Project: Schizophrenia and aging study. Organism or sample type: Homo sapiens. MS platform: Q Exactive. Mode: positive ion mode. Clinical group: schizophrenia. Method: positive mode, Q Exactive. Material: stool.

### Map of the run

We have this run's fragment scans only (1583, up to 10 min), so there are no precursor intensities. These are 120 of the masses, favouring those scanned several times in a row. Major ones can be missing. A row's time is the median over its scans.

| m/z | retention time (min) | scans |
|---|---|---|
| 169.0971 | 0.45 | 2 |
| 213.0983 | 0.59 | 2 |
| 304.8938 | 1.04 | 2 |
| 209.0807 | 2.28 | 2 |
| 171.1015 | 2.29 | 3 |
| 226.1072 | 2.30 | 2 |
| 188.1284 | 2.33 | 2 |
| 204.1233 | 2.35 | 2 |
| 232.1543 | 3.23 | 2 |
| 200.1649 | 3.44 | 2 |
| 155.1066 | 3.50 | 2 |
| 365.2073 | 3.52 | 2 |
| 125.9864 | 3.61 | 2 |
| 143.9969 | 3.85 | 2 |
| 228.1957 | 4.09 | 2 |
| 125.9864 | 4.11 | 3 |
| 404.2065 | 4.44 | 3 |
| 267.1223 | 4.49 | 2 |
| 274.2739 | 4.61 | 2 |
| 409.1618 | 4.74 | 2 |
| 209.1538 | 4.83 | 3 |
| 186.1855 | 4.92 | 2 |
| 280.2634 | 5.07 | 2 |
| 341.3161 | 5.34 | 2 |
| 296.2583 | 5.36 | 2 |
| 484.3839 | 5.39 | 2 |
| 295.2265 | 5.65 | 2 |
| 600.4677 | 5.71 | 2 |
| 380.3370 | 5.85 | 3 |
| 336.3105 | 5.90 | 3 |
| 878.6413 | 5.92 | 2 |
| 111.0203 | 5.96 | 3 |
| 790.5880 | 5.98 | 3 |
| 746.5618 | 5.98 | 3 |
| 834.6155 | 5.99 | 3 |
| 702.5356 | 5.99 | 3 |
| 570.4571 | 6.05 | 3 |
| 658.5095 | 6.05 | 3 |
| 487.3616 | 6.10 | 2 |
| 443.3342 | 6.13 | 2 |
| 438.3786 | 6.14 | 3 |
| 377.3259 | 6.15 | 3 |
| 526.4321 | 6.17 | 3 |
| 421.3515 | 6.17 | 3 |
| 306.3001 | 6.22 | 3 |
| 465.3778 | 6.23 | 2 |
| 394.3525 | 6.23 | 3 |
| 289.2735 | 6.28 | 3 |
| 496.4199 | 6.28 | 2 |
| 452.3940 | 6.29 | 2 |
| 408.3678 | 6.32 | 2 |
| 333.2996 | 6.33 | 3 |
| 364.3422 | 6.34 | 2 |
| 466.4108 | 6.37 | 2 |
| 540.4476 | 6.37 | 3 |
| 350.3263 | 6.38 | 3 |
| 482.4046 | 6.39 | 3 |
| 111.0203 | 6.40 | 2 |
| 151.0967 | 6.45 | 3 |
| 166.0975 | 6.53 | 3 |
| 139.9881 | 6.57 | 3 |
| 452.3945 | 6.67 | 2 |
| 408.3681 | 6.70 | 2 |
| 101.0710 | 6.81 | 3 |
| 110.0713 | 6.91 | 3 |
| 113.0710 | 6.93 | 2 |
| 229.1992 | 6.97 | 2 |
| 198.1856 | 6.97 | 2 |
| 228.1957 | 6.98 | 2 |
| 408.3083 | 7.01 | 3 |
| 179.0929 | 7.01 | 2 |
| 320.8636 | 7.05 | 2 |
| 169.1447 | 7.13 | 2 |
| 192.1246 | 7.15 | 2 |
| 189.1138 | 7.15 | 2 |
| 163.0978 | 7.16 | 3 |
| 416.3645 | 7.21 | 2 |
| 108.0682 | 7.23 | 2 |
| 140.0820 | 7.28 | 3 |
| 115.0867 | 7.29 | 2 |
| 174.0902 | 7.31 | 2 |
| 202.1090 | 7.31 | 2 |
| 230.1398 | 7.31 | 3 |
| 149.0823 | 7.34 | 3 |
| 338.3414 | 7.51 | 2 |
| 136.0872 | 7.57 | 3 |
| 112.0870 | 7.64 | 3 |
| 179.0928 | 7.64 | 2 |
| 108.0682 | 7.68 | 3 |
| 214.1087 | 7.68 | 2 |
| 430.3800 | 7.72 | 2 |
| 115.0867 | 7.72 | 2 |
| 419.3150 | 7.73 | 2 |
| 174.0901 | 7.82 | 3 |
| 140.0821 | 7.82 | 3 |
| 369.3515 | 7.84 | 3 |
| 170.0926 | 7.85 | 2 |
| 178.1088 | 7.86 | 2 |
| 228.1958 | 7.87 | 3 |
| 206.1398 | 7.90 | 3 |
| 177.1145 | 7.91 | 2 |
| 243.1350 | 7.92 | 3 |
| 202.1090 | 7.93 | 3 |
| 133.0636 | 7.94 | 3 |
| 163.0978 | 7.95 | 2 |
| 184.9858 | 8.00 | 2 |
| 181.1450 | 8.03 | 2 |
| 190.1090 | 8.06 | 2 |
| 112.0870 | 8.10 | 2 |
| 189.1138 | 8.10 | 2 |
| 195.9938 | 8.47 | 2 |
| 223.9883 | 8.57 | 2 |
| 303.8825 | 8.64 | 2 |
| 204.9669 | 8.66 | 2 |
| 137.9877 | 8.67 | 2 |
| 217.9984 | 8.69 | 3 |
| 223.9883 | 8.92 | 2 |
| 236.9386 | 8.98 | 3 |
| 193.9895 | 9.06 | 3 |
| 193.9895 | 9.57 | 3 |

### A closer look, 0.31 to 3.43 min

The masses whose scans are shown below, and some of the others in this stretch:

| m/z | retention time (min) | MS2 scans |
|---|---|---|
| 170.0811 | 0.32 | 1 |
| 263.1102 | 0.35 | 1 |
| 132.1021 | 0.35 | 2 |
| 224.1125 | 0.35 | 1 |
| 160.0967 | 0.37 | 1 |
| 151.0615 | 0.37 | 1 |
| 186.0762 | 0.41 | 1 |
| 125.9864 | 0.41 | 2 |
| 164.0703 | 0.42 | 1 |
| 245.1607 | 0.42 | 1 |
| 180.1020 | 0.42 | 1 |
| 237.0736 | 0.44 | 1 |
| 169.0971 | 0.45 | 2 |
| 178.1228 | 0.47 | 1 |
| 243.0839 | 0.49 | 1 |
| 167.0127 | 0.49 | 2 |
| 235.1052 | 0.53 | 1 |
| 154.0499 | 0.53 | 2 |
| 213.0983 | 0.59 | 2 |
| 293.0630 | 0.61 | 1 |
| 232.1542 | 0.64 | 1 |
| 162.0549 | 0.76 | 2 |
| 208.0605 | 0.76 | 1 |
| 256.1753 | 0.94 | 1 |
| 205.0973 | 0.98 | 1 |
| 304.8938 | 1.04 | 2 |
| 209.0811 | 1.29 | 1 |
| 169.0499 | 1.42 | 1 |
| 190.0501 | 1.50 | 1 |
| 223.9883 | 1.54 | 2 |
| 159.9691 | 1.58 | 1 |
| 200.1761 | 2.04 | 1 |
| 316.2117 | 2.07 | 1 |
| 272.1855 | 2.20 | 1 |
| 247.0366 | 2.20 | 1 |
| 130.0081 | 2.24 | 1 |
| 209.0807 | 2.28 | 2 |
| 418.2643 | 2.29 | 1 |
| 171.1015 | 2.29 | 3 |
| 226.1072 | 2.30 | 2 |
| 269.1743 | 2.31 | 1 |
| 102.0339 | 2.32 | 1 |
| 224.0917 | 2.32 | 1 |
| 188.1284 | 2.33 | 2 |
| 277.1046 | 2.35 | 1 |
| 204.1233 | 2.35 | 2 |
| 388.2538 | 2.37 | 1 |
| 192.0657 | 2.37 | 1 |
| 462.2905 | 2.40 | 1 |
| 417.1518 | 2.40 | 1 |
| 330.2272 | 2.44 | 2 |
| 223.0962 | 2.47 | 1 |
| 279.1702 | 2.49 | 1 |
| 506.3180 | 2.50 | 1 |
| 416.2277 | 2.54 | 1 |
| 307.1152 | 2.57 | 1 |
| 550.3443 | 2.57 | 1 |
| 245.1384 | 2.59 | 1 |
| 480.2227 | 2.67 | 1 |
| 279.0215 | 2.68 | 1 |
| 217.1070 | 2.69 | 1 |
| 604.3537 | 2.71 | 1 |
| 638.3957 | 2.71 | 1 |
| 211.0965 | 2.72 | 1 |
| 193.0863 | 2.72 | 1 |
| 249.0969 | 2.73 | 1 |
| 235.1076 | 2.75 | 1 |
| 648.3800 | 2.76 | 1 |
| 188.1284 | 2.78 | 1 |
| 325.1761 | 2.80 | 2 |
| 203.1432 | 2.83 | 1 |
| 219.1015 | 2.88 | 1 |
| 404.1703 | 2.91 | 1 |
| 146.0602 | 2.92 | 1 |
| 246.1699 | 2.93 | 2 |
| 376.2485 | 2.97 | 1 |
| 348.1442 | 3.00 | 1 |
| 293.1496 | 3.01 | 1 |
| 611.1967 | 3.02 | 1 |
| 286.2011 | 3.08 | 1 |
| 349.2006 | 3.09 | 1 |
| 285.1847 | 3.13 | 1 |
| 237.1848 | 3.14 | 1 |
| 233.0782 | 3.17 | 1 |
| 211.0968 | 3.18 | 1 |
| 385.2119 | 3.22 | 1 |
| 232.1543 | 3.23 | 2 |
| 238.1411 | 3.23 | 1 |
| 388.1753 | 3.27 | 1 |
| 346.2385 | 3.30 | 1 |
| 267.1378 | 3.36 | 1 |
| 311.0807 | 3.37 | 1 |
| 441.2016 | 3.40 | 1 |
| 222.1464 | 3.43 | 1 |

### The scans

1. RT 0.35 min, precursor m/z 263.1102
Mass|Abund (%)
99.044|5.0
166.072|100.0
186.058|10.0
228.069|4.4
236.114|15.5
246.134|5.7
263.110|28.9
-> The ion is C9H20NaO7+. This ion alone may not settle the call. Some main peaks are unassigned, so the spectrum may be mixed.

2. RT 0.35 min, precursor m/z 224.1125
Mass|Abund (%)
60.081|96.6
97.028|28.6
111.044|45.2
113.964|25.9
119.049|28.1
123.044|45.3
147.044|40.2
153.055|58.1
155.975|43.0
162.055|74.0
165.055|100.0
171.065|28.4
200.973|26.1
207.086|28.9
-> Best ion formula, uncertain: C8H18NO6+. This ion alone may not settle the call.

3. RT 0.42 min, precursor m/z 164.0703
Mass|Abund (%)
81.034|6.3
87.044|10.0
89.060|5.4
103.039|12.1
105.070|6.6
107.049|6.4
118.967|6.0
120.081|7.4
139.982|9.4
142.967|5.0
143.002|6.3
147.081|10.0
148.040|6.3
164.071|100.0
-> The ion is C9H10NO2+. This scan alone may not settle the call.

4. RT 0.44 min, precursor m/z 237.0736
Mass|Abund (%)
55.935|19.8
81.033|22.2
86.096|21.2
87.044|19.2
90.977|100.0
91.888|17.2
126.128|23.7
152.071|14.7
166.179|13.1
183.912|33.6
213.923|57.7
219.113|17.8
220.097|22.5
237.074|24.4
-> Fragments with one fitting formula: 87.044 C4H7O2+, 86.096 C5H12N+, 81.033 C5H5O+. Possible markers: 86.096 (leucine or isoleucine immonium). No formula scored well. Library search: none.

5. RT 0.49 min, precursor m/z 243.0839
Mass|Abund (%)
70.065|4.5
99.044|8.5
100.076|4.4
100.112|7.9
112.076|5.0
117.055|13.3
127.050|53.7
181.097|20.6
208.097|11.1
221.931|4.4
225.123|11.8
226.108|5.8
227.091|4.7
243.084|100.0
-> Best ion formula, uncertain: C9H16NaO6+. This ion alone may not settle the call.

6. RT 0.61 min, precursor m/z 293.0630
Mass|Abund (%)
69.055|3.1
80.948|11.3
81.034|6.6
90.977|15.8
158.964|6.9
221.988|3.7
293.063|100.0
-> The ion is C12H14NaO7+. This ion alone may not settle the call.

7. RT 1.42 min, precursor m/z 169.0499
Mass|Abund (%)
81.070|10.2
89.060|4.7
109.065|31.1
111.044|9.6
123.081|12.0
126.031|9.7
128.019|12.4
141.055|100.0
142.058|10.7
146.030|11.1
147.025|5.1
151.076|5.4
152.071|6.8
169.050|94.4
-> Tentatively 2,6-Dimethoxyquinone, COC1=CC(=O)C=C(OC)C1=O (C8H8O4, [M+H]+). Likely class: Organooxygen compounds. This scan alone may not settle the call.
Candidates for C8H8O4 [M+H]+, with the chance of each: 2,6-Dimethoxyquinone, COC1=CC(=O)C=C(OC)C1=O: 0.62; 2,5-Dimethoxy-1,4-benzoquinone, COC1=CC(=O)C(OC)=CC1=O: 0.07; 4,5-dimethoxycyclohexa-3,5-diene-1,2-dione, COC1=CC(=O)C(=O)C=C1OC: 0.06; 3,5-dimethoxycyclohexa-3,5-diene-1,2-dione, COC1=CC(=O)C(=O)C(OC)=C1: 0.03; something else: 0.22
Peak assignments: 169.050 = precursor; 141.055 = C7H9O3+ loss of CO; 111.044 = C6H7O2+ loss of C2H2O2; 81.070 = C6H9+ loss of C2O4

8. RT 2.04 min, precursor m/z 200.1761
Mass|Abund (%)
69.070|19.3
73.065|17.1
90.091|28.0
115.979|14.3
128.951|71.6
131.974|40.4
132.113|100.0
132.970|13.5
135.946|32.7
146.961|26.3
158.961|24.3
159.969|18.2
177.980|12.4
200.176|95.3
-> Best ion formula, uncertain: C10H22N3O+. Some main peaks are unassigned, so the spectrum may be mixed.

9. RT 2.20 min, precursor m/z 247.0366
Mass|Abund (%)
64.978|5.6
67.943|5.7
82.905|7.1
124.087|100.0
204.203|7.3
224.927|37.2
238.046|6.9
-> The ion is C11H12KO4+. This ion alone may not settle the call.

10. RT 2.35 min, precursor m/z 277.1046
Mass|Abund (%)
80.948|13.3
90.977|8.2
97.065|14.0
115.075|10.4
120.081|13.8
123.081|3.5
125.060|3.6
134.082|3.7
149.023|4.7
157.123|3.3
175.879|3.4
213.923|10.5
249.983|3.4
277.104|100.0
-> Fragments with one fitting formula: 157.123 C9H17O2+, 134.082 C5H12NO3+, 125.060 C7H9O2+, 123.081 C8H11O+, 120.081 C8H10N+, 115.075 C6H11O2+, 97.065 C6H9O+. Possible markers: 120.081 (phenylalanine immonium). No formula scored well. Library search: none.

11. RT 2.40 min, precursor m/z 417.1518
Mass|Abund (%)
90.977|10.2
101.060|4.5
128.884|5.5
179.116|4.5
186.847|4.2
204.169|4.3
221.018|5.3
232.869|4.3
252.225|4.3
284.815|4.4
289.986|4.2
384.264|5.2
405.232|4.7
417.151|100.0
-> The ion is C20H26NaO8+. This ion alone may not settle the call.

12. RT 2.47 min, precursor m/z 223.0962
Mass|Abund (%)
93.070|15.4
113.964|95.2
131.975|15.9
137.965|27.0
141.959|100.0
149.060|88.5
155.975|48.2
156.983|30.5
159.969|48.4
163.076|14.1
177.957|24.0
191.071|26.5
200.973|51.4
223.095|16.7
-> Ion C12H15O4+, likely [M+H]+ of C12H14O4; structure open. Some main peaks are unassigned, so the spectrum may be mixed.

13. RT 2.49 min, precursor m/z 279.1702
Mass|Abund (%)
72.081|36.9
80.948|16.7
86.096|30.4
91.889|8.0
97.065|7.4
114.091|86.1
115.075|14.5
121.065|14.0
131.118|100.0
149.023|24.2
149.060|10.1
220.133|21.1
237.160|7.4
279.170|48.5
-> Ion C15H23N2O3+, likely [M+H]+ of C15H22N2O3; structure open. Likely class: Phenols.
Candidates for C15H22N2O3 [M+H]+, with the chance of each: CC(=O)NCCCCNC(=O)CCc1ccccc1O (in silico): 0.13; CC(=O)NCCCCNC(=O)CCc1ccc(O)cc1 (in silico): 0.03; something else: 0.84
Peak assignments: 279.170 = precursor; 237.160 = C13H21N2O2+ loss of C2H2O; 220.133 = C13H18NO2+ loss of C2H5NO; 149.060 = C9H9O2+; 149.023 = C8H5O3+; 131.118 = C6H15N2O+; 121.065 = C8H9O+; 115.075 = C6H11O2+; 114.091 = C6H12NO+; 97.065 = C6H9O+; 86.096 = C5H12N+; 72.081 = C4H10N+

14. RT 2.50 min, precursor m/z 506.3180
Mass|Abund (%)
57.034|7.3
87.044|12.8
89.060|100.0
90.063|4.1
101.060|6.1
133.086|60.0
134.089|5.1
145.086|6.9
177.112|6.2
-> Ion C21H48NO12+, likely [M+NH4]+ of C21H44O12; structure open.
Candidates for C21H44O12 [M+NH4]+, with the chance of each: OCCOCCOCCOCCOCCOCC(O)COCCOCCOCCOCCO (in silico): 0.06; OCCOCCOCCOCCOCCOCCOCC(O)COCCOCCOCCO (in silico): 0.06; something else: 0.88
Peak assignments: 177.112 = C8H17O4+; 145.086 = C7H13O3+; 133.086 = C6H13O3+; 101.060 = C5H9O2+; 89.060 = C4H9O2+; 87.044 = C4H7O2+; 57.034 = C3H5O+

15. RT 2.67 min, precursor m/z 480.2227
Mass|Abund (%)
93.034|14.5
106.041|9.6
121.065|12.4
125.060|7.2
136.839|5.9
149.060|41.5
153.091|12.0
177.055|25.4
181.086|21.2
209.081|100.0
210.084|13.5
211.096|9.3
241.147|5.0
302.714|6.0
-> Ion C24H34NO9+, likely [M+NH4]+ of C24H30O9; structure open.
Peak assignments: 211.096 = C11H15O4+; 209.081 = C11H13O4+; 181.086 = C10H13O3+; 177.055 = C10H9O3+; 153.091 = C9H13O2+; 149.060 = C9H9O2+; 125.060 = C7H9O2+; 121.065 = C8H9O+; 93.034 = C6H5O+

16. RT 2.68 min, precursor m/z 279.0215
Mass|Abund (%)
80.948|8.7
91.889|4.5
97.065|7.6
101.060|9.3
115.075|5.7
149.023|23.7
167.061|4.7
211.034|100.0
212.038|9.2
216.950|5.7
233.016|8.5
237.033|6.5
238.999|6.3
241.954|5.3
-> No formula scored well. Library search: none.

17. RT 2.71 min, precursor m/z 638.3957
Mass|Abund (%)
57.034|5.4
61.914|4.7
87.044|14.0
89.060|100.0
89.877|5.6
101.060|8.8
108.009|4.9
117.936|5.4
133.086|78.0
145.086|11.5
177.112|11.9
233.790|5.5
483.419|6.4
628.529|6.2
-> Ion C27H60NO15+, likely [M+NH4]+ of C27H56O15; structure open. Likely class: Glycerolipids.
Candidates for C27H56O15 [M+NH4]+, with the chance of each: OCCOCCOCCOCCOCCOCCOCCOCCOCCOCCOCCOCOCCOCCO: 0.11; OCCOCCOCCOCCOCCOCCOCC(O)COCCOCCOCCOCCOCCOCCO (in silico): 0.10; something else: 0.79
Peak assignments: 177.112 = C8H17O4+; 145.086 = C7H13O3+; 133.086 = C6H13O3+; 101.060 = C5H9O2+; 89.060 = C4H9O2+; 87.044 = C4H7O2+; 57.034 = C3H5O+

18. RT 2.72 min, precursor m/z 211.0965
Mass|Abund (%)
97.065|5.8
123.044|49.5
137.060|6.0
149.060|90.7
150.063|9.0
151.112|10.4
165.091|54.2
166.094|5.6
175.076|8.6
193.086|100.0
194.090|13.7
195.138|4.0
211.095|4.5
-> Ion C11H15O4+, likely [M+H]+ of C11H14O4; structure open.
Candidates for C11H14O4 [M+H]+, with the chance of each: O=C(O)CCCCc1cc(O)cc(O)c1: 0.42; 5-34DiHydroxyPhenylValeric acid, O=C(O)CCCCc1ccc(O)c(O)c1: 0.08; something else: 0.50
Peak assignments: 211.095 = precursor; 193.086 = C11H13O3+ loss of H2O; 175.076 = C11H11O2+ loss of 2 H2O; 165.091 = C10H13O2+ loss of CH2O2; 149.060 = C9H9O2+ loss of C2H6O2; 137.060 = C8H9O2+ loss of C3H6O2; 123.044 = C7H7O2+ loss of C4H8O2; 97.065 = C6H9O+

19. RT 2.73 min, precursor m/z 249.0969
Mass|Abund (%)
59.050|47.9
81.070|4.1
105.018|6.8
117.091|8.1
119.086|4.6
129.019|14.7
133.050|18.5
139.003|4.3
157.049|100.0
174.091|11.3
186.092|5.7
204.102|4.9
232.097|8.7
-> Ion C10H17O7+, likely [M+H]+ of C10H16O7; structure open. Likely class: Carboxylic acids and derivatives. This scan alone may not settle the call.
Candidates for C10H16O7 [M+H]+, with the chance of each: 5-ethoxy-3-ethoxycarbonyl-3-hydroxy-5-oxopentanoic acid, CCOC(=O)CC(O)(CC(=O)O)C(=O)OCC: 0.27; CCOC(=O)CC(O)(CC(=O)OCC)C(=O)O: 0.26; 2-ethoxy-2-(2-ethoxy-2-oxoethyl)butanedioic acid, CCOC(=O)CC(CC(=O)O)(OCC)C(=O)O: 0.05; something else: 0.42
Peak assignments: 157.049 = C7H9O4+ loss of C3H8O3; 133.050 = C5H9O4+; 129.019 = C5H5O4+; 119.086 = C9H11+; 117.091 = C6H13O2+; 105.018 = C3H5O4+; 81.070 = C6H9+; 59.050 = C3H7O+

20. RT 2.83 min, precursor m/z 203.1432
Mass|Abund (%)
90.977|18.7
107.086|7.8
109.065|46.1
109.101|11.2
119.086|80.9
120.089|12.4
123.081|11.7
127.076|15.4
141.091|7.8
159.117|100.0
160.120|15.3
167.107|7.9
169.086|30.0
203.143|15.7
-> The ion is C14H19O+.
Peak assignments: 203.143 = precursor; 159.117 = C12H15+ loss of C2H4O; 123.081 = C8H11O+ loss of C6H8; 119.086 = C9H11+ loss of C5H8O; 109.101 = C8H13+ loss of C6H6O; 109.065 = C7H9O+ loss of C7H10; 107.086 = C8H11+ loss of C6H8O

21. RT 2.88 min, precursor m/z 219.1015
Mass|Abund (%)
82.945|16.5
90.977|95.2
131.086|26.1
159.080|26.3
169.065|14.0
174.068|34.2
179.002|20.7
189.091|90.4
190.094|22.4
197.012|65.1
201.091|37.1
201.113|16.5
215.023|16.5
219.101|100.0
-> The ion is C13H15O3+.
Peak assignments: 219.101 = precursor; 201.091 = C13H13O2+ loss of H2O; 189.091 = C12H13O2+ loss of CH2O; 174.068 = C11H10O2+•; 169.065 = C12H9O+; 159.080 = C11H11O+ loss of C2H4O2; 131.086 = C10H11+ loss of C3H4O3

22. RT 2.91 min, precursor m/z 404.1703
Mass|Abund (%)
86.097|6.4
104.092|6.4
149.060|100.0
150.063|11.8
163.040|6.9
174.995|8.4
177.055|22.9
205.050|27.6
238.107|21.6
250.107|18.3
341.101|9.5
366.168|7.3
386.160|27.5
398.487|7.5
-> The ion is C21H26NO7+.
Peak assignments: 386.160 = C21H24NO6+ loss of H2O; 341.101 = C19H17O6+; 250.107 = C13H16NO4+; 238.107 = C12H16NO4+; 205.050 = C11H9O4+; 177.055 = C10H9O3+; 163.040 = C9H7O3+; 149.060 = C9H9O2+; 86.097 = C5H12N+

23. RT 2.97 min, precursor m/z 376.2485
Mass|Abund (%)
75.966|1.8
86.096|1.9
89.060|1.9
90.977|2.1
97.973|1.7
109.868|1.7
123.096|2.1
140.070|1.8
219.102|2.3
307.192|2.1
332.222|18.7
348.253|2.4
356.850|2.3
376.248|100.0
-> Precursor loses CO to 348.253. Formula candidates: C22H34NO4+, score 0.67. Assuming C22H34NO4+: fragments: 348.253 C21H34NO3+, 332.222 C20H30NO3+, 219.102 C13H15O3+, 140.070 C7H10NO2+, 86.096 C5H12N+. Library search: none.

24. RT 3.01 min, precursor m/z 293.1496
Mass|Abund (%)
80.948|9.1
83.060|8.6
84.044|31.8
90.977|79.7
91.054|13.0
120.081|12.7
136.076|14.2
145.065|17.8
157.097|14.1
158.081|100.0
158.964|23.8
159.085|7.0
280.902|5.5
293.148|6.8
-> Ion C15H21N2O4+, likely [M+H]+ of C15H20N2O4; structure open. Likely class: Carboxylic acids and derivatives.
Candidates for C15H20N2O4 [M+H]+, with the chance of each: CCOC(=O)C(CCC(N)=O)NC(=O)Cc1ccccc1 (in silico): 0.20; something else: 0.80
Peak assignments: 293.148 = precursor; 158.081 = C7H12NO3+; 157.097 = C7H13N2O2+; 145.065 = C10H9O+; 136.076 = C8H10NO+; 120.081 = C8H10N+; 91.054 = C7H7+; 84.044 = C4H6NO+; 83.060 = C4H7N2+

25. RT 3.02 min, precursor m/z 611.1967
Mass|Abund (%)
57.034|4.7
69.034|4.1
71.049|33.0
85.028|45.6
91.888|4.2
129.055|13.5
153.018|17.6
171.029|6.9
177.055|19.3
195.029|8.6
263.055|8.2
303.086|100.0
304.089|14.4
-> [M+H]+ of C28H34O15: Neohesperidin, COc1ccc(C2CC(=O)c3c(O)cc(OC4OC(CO)C(O)C(O)C4OC4OC(C)C(O)C(O)C4O)cc3O2)cc1O, or an isomer much like it. Likely class: Flavonoids.
Peak assignments: 303.086 = C16H15O6+; 263.055 = C13H11O6+; 195.029 = C9H7O5+; 177.055 = C10H9O3+; 171.029 = C7H7O5+; 153.018 = C7H5O4+; 129.055 = C6H9O3+; 85.028 = C4H5O2+; 71.049 = C4H7O+; 69.034 = C4H5O+; 57.034 = C3H5O+

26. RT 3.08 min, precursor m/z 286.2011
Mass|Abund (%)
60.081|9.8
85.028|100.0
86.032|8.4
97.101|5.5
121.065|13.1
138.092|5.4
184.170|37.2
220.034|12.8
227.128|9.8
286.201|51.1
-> acylcarnitine; CAR 8:1; C15H27NO4; [M+H]+. Double-bond position and branching are not determined.
Peak assignments: 286.201 = precursor; 227.128 = C12H19O4+ loss of C3H9N; 184.170 = C11H22NO+; 138.092 = C8H12NO+; 121.065 = C8H9O+; 97.101 = C7H13+; 85.028 = C4H5O2+; 60.081 = C3H10N+

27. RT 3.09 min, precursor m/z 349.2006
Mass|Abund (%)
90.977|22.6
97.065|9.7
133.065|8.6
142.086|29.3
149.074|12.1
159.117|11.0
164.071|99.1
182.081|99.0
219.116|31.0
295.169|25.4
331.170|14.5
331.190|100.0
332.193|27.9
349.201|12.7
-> Ion C20H29O5+, likely [M+H]+ of C20H28O5; structure open. Some main peaks are unassigned, so the spectrum may be mixed.

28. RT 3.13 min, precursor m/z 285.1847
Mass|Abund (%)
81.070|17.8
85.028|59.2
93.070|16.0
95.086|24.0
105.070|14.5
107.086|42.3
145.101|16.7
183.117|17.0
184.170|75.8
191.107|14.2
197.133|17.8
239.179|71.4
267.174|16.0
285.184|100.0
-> The ion is C19H25O2+.
Peak assignments: 285.184 = precursor; 267.174 = C19H23O+ loss of H2O; 239.179 = C18H23+ loss of CH2O2; 197.133 = C15H17+ loss of C4H8O2; 191.107 = C12H15O2+ loss of C7H10; 183.117 = C14H15+; 145.101 = C11H13+; 107.086 = C8H11+; 105.070 = C8H9+; 95.086 = C7H11+; 93.070 = C7H9+; 85.028 = C4H5O2+; 81.070 = C6H9+

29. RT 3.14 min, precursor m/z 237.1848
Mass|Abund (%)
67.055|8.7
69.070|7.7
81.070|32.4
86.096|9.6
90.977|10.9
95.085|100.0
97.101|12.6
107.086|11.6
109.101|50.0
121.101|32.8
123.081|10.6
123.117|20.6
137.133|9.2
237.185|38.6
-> The ion is C15H25O2+.
Peak assignments: 237.185 = precursor; 137.133 = C10H17+; 123.117 = C9H15+; 123.081 = C8H11O+; 121.101 = C9H13+; 109.101 = C8H13+; 107.086 = C8H11+; 97.101 = C7H13+; 95.085 = C7H11+; 81.070 = C6H9+; 69.070 = C5H9+; 67.055 = C5H7+

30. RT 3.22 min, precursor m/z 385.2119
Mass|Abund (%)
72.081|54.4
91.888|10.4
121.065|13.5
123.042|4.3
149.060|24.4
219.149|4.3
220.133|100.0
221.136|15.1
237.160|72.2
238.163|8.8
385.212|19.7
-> The ion is C22H29N2O4+.
Peak assignments: 385.212 = precursor; 237.160 = C13H21N2O2+; 220.133 = C13H18NO2+; 219.149 = C13H19N2O+; 149.060 = C9H9O2+; 121.065 = C8H9O+; 72.081 = C4H10N+

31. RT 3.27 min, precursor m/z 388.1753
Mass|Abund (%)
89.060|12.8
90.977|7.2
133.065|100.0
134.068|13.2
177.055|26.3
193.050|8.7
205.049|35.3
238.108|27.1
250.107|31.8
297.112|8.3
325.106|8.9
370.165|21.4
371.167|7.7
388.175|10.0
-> Best ion formula, uncertain: C21H26NO6+.
Peak assignments: 388.175 = precursor; 370.165 = C21H24NO5+ loss of H2O; 325.106 = C19H17O5+; 297.112 = C18H17O4+ loss of C3H9NO2; 250.107 = C13H16NO4+; 238.108 = C12H16NO4+; 205.049 = C11H9O4+; 193.050 = C10H9O4+; 177.055 = C10H9O3+; 133.065 = C9H9O+

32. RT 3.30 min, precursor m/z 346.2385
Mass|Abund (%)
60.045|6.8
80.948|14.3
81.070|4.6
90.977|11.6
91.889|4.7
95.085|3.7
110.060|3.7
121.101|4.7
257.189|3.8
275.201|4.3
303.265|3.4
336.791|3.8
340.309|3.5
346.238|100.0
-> Fragments with one fitting formula: 121.101 C9H13+, 110.060 C6H8NO+, 95.085 C7H11+, 81.070 C6H9+, 60.045 C2H6NO+. No formula scored well. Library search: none.

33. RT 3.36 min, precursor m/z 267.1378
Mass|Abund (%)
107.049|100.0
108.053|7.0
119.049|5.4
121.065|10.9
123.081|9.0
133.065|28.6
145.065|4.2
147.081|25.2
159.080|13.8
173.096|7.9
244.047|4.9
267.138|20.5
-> The ion is C18H19O2+.
Peak assignments: 267.138 = precursor; 173.096 = C12H13O+ loss of C6H6O; 159.080 = C11H11O+; 147.081 = C10H11O+; 145.065 = C10H9O+; 133.065 = C9H9O+; 123.081 = C8H11O+; 121.065 = C8H9O+; 119.049 = C8H7O+; 107.049 = C7H7O+

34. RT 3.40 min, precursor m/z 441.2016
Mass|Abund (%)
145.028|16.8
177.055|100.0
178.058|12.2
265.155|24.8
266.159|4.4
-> Diferuloyl putrescine, COc1cc(C=CC(=O)NCCCCNC(=O)C=Cc2ccc(O)c(OC)c2)ccc1O; C24H28N2O6, [M+H]+. No standard was run. Likely class: Cinnamic acids and derivatives.
Candidates for C24H28N2O6 [M+H]+, with the chance of each: Diferuloyl putrescine, COc1cc(C=CC(=O)NCCCCNC(=O)C=Cc2ccc(O)c(OC)c2)ccc1O: 0.93; something else: 0.07
Peak assignments: 265.155 = C14H21N2O3+ from *NCCCCNC(=O)C=Cc1ccc(O)c(OC)c1; 177.055 = C10H9O3+ feruloyl acylium; 145.028 = C9H5O2+

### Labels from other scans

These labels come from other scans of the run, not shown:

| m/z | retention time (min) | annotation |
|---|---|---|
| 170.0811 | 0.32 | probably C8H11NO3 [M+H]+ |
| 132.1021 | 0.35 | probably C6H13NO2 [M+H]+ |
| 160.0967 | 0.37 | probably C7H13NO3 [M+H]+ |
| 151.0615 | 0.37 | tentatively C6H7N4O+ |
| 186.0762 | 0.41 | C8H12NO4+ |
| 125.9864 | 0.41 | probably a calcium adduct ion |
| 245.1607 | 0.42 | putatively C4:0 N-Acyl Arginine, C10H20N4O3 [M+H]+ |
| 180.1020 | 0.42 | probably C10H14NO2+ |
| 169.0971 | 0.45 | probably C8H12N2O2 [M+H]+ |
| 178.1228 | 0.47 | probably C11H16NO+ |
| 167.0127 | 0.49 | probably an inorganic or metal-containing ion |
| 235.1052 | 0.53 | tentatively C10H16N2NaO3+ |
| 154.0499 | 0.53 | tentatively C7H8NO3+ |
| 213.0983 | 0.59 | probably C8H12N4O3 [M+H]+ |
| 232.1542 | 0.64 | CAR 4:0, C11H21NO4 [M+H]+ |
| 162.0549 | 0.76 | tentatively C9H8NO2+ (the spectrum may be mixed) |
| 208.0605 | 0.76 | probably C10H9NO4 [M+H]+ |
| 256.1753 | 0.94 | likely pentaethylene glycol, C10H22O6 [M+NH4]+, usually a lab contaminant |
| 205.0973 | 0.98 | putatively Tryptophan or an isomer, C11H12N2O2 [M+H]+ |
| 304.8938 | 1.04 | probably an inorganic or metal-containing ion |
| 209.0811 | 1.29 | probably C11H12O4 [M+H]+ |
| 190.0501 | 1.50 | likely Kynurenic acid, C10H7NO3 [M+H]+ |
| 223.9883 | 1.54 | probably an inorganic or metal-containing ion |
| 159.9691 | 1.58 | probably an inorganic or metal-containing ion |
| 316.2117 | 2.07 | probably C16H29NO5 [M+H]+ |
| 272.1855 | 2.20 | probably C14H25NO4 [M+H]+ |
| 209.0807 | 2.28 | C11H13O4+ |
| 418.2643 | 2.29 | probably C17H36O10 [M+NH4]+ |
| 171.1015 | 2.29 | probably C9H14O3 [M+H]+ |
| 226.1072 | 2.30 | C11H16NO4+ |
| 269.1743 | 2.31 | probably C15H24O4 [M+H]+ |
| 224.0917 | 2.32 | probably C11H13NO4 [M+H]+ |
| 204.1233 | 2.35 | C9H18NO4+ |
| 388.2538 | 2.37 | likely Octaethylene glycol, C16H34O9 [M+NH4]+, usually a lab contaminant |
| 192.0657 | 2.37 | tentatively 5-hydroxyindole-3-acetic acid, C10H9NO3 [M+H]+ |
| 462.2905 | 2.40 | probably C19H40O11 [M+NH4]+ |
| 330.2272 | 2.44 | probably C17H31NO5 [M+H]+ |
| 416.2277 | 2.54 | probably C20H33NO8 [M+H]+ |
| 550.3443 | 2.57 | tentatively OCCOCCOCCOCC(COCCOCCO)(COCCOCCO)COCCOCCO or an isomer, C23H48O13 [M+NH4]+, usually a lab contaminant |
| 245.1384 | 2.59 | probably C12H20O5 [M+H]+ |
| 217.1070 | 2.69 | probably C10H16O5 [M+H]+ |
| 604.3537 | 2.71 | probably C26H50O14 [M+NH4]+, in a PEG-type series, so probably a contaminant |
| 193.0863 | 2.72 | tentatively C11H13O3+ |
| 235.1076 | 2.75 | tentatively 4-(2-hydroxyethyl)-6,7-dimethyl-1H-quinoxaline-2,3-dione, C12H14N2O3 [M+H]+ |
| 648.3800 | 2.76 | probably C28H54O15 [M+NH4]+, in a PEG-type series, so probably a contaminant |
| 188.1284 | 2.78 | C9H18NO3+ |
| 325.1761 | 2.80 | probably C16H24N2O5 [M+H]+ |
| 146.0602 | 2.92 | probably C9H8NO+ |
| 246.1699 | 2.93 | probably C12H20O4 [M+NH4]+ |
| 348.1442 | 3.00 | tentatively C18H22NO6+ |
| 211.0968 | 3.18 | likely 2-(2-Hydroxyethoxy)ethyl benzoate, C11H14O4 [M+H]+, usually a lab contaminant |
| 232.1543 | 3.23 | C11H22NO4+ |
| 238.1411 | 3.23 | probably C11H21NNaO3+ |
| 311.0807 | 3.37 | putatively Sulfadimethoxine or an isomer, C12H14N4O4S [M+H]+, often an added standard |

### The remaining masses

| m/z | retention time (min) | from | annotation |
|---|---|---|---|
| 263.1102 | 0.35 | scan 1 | probably C9H20NaO7+ (the spectrum may be mixed) |
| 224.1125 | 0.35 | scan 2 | tentatively C8H18NO6+ |
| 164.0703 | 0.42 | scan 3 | probably C9H10NO2+ |
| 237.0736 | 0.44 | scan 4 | unlabelled |
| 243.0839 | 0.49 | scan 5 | tentatively C9H16NaO6+ |
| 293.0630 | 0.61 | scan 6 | probably C12H14NaO7+ |
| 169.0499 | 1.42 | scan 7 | tentatively 2,6-Dimethoxyquinone, C8H8O4 [M+H]+ |
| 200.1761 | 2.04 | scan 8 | tentatively C10H22N3O+ (the spectrum may be mixed) |
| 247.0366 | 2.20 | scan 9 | probably C11H12KO4+ |
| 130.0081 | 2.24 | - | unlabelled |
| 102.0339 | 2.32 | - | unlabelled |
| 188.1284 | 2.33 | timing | probably [M+NH4]+ of the molecule that gives 171.1015 (C9H14O3) |
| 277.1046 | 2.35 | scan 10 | unlabelled |
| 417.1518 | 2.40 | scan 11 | probably C20H26NaO8+ |
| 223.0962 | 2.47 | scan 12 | probably C12H14O4 [M+H]+ (the spectrum may be mixed) |
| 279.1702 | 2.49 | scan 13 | probably C15H22N2O3 [M+H]+ |
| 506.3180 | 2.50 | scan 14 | probably C21H44O12 [M+NH4]+ |
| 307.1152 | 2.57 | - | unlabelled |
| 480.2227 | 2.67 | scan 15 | probably C24H30O9 [M+NH4]+ |
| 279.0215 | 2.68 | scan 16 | unlabelled |
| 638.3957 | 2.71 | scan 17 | probably C27H56O15 [M+NH4]+ |
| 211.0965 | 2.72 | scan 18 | probably C11H14O4 [M+H]+ |
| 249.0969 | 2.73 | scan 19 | probably C10H16O7 [M+H]+ |
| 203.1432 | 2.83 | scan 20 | C14H19O+ |
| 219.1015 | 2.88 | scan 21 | C13H15O3+ |
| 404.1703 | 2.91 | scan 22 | C21H26NO7+ |
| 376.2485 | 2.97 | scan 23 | unlabelled |
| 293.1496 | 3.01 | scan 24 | probably C15H20N2O4 [M+H]+ |
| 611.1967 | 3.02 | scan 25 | Neohesperidin or an isomer, C28H34O15 [M+H]+ |
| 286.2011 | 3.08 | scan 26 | CAR 8:1, C15H27NO4 [M+H]+ |
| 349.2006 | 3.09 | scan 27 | probably C20H28O5 [M+H]+ (the spectrum may be mixed) |
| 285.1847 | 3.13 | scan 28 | C19H25O2+ |
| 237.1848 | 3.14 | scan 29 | C15H25O2+ |
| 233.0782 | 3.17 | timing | probably [M+Na]+ of the molecule that gives 211.0968 (likely 2-(2-Hydroxyethoxy)ethyl benzoate), usually a lab contaminant |
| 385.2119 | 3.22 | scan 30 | C22H29N2O4+ |
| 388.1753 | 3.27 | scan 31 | tentatively C21H26NO6+ |
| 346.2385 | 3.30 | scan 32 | unlabelled |
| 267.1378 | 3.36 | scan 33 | C18H19O2+ |
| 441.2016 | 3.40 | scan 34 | Diferuloyl putrescine, C24H28N2O6 [M+H]+ |
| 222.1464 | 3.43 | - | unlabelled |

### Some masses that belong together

- At 2.29 min, 2 masses probably come from one molecule, C9H14O3: 171.1015 [M+H]+ and 188.1284 [M+NH4]+.
- At 3.18 min, 2 masses probably come from one molecule, likely 2-(2-Hydroxyethoxy)ethyl benzoate (C11H14O4), usually a lab contaminant: 211.0968 [M+H]+ and 233.0782 [M+Na]+.